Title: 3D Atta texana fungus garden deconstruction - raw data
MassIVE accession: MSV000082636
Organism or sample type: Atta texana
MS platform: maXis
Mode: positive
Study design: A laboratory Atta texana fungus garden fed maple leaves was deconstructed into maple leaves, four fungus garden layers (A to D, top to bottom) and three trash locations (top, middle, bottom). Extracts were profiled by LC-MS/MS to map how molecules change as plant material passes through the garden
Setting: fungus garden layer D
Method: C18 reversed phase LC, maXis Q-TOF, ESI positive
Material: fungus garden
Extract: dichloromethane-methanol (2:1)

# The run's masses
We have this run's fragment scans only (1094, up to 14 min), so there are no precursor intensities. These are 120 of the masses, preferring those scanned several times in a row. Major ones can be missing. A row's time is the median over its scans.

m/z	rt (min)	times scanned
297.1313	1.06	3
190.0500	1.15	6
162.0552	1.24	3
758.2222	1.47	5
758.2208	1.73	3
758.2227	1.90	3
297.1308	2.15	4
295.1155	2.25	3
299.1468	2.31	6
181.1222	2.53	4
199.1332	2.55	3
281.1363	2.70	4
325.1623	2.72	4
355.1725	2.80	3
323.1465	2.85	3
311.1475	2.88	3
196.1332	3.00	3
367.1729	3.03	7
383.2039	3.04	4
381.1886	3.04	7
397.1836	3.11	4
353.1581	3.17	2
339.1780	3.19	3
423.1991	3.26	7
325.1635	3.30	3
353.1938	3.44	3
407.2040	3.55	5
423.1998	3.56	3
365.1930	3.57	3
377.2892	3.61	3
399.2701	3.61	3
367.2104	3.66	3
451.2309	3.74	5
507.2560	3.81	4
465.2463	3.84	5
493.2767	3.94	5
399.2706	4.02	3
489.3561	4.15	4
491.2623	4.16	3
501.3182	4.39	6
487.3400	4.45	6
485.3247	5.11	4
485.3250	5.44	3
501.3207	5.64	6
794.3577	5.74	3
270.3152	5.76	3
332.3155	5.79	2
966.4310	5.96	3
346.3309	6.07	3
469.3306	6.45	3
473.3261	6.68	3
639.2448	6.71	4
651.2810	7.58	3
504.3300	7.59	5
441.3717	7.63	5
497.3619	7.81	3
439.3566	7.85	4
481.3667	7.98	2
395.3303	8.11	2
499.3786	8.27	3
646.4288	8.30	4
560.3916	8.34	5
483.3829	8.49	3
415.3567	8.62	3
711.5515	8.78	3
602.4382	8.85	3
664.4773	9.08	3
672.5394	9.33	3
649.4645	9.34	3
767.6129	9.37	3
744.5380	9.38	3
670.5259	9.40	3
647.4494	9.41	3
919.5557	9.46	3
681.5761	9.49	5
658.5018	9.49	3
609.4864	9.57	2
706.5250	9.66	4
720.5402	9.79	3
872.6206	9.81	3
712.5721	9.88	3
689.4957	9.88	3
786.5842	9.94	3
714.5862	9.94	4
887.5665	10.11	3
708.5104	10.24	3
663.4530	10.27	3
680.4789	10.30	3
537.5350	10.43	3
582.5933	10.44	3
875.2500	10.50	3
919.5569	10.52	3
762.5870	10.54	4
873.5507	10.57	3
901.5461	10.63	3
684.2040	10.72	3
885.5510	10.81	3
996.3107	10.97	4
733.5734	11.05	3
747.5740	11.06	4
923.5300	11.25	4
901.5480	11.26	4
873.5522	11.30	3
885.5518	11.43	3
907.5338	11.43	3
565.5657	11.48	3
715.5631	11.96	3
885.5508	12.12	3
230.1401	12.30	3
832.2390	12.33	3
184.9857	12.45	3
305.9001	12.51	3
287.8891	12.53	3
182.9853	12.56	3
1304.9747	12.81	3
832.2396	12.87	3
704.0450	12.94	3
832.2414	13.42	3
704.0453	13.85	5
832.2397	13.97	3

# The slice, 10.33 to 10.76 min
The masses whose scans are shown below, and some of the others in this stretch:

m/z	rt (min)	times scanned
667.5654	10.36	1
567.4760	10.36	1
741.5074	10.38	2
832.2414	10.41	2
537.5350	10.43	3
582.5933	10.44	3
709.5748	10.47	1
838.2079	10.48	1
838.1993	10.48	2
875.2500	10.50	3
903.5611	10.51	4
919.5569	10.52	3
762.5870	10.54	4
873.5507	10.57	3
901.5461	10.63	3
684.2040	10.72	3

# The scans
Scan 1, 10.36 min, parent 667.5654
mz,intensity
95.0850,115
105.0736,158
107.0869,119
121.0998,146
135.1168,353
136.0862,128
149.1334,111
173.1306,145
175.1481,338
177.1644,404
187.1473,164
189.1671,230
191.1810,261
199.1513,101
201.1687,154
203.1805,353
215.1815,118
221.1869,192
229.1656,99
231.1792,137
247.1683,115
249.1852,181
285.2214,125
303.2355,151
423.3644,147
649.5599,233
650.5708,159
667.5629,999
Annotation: Best ion formula, uncertain: C44H75O4+.

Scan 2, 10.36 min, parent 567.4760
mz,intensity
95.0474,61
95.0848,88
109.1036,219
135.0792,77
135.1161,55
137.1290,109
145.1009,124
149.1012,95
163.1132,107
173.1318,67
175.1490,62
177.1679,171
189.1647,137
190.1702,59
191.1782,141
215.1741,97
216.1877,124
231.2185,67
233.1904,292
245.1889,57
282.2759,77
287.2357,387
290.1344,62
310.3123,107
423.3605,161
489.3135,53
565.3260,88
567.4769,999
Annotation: Best ion formula, uncertain: C38H63O3+.

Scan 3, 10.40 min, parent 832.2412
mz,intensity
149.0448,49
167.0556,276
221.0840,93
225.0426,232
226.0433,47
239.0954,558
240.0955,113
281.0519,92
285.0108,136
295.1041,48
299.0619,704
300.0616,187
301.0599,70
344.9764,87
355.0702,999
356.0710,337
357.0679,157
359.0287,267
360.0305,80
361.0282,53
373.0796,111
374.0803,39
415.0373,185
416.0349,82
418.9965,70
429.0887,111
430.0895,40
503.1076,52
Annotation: Reads as siloxane background ion.

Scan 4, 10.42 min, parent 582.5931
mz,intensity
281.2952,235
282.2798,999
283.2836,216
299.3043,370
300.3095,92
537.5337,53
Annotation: [M+NH4]+ of C36H72N2O2; probably N-[2-(hexadecanoylamino)ethyl]octadecanamide, CCCCCCCCCCCCCCCCCC(=O)NCCNC(=O)CCCCCCCCCCCCCCC or a near isomer.
Peak formulas, by exact mass:
- 281.2952 C18H37N2+
- 282.2798 C18H36NO+
- 299.3043 C18H39N2O+
- 537.5337 C34H69N2O2+ loss of C2H7N

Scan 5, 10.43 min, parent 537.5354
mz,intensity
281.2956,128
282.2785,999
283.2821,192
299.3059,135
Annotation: Tentatively N-[2-(hexadecanoylamino)ethyl]hexadecanamide, CCCCCCCCCCCCCCCC(=O)NCCNC(=O)CCCCCCCCCCCCCCC or a related isomer (C34H68N2O2, [M+H]+). Likely class: Fatty Acyls.
Peak formulas, by exact mass:
- 281.2956 C18H37N2+
- 282.2785 C18H36NO+
- 299.3059 C18H39N2O+

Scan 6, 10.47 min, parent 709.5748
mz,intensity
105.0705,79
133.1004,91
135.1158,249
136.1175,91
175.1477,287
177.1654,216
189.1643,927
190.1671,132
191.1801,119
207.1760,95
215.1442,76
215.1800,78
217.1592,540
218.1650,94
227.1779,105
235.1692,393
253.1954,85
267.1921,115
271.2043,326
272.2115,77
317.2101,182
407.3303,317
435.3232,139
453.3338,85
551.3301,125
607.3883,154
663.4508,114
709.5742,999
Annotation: Tentatively CCCCCCCCCCCCCCCC(=O)OC1CCC2(C)C(CCC3(C)C2C(=O)C=C2C4CC(C)(C(=O)O)CCC4(C)CCC23C)C1(C)C or a related isomer (C46H76O5, [M+H]+).
Peak formulas, by exact mass:
- 105.0705 C8H9+
- 133.1004 C10H13+
- 135.1158 C10H15+
- 175.1477 C13H19+
- 189.1643 C14H21+
- 191.1801 C14H23+
- 215.1800 C16H23+
- 217.1592 C15H21O+
- 235.1692 C15H23O2+
- 253.1954 C19H25+
- 271.2043 C19H27O+
- 317.2101 C20H29O3+
- 407.3303 C29H43O+
- 435.3232 C30H43O2+
- 453.3338 C30H45O3+
- 709.5742 precursor
Structure candidates for C46H76O5 [M+H]+, most likely first:
- CCCCCCCCCCCCCCCC(=O)OC1CCC2(C)C(CCC3(C)C2C(=O)C=C2C4CC(C)(C(=O)O)CCC4(C)CCC23C)C1(C)C (0.33)
- CCCCCCCCCCCCCCCC(=O)OC1CCC2(C)C(CCC3(C)C2C(=O)C=C2C4CC(C)(C)CCC4(C(=O)O)CCC23C)C1(C)C (in silico) (0.03)
- other (0.64)

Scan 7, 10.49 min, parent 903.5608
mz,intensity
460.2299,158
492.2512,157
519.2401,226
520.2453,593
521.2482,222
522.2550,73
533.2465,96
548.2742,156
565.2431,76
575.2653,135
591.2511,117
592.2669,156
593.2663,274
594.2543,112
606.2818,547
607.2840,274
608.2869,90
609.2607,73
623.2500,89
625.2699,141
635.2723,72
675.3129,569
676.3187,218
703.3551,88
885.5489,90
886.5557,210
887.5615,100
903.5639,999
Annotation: C55H75N4O7+; most likely C55H74N4O7 as [M+H]+. No structure assigned.
Peak formulas, by exact mass:
- 460.2299 C23H32N4O6+•
- 519.2401 C32H31N4O3+
- 522.2550 C38H34O2+•
- 548.2742 C31H38N3O6+
- 565.2431 C33H33N4O5+
- 575.2653 C35H35N4O4+
- 591.2511 C36H35N2O6+
- 592.2669 C37H38NO6+
- 593.2663 C36H37N2O6+
- 606.2818 C38H40NO6+
- 609.2607 C36H37N2O7+
- 623.2500 C35H35N4O7+
- 635.2723 C38H39N2O7+
- 885.5489 C55H73N4O6+ loss of H2O
- 886.5557 C55H74N4O6+•
- 903.5639 precursor

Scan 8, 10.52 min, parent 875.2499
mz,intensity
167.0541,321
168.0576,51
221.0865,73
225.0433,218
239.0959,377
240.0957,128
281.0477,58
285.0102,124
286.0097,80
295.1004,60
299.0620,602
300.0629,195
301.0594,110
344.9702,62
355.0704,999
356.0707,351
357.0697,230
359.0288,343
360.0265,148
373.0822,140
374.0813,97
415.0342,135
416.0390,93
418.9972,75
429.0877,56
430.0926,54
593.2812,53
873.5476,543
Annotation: Reads as siloxane background ion.

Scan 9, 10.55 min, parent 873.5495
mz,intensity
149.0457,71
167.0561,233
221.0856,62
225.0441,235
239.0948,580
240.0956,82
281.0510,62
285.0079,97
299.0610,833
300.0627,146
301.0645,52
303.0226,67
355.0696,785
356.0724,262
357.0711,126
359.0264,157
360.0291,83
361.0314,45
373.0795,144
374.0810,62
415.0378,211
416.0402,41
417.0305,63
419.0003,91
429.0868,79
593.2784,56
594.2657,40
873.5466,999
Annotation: Reads as siloxane background ion.

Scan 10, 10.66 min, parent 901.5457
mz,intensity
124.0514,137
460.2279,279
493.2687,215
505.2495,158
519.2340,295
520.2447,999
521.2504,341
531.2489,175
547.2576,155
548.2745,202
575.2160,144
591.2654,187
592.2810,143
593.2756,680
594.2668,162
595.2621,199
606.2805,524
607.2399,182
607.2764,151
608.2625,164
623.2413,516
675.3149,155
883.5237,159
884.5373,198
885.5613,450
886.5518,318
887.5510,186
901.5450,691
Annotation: Best ion formula, uncertain: C55H73N4O7+.
Peak formulas, by exact mass:
- 460.2279 C32H30NO2+
- 493.2687 C29H37N2O5+
- 519.2340 C29H33N3O6+•
- 520.2447 C29H34N3O6+
- 531.2489 C31H35N2O6+
- 547.2576 C35H35N2O4+
- 548.2745 C31H38N3O6+
- 575.2160 C35H31N2O6+
- 592.2810 C36H38N3O5+
- 593.2756 C35H37N4O5+
- 606.2805 C36H38N4O5+•
- 608.2625 C37H38NO7+
- 675.3149 C40H43N4O6+
- 901.5450 precursor

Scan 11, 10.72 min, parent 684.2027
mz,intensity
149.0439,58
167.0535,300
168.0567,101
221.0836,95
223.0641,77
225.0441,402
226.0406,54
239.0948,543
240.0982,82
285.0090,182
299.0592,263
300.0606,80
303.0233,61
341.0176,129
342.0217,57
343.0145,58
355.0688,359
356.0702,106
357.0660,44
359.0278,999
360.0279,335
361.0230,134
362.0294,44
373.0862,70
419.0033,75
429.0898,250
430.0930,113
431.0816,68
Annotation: Reads as siloxane background ion.

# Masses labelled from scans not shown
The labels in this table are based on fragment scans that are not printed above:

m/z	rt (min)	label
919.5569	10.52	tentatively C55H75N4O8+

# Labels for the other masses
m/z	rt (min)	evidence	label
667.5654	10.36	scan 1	tentatively C44H75O4+
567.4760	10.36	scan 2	tentatively C38H63O3+
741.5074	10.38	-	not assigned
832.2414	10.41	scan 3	probably a siloxane background ion
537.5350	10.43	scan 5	tentatively N-[2-(hexadecanoylamino)ethyl]hexadecanamide or an isomer, C34H68N2O2 [M+H]+, usually a lab contaminant
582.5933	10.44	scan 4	likely N-[2-(hexadecanoylamino)ethyl]octadecanamide or an isomer, C36H72N2O2 [M+NH4]+, usually a lab contaminant
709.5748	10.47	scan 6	tentatively CCCCCCCCCCCCCCCC(=O)OC1CCC2(C)C(CCC3(C)C2C(=O)C=C2C4CC(C)(C(=O)O)CCC4(C)CCC23C)C1(C)C or an isomer, C46H76O5 [M+H]+
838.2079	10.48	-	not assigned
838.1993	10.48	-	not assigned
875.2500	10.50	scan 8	probably a siloxane background ion
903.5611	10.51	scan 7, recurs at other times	probably C55H74N4O7 [M+H]+ (perhaps background, or a peak's tail)
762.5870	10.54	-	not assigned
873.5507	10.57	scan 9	probably a siloxane background ion
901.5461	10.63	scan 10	tentatively C55H73N4O7+
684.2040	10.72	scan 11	probably a siloxane background ion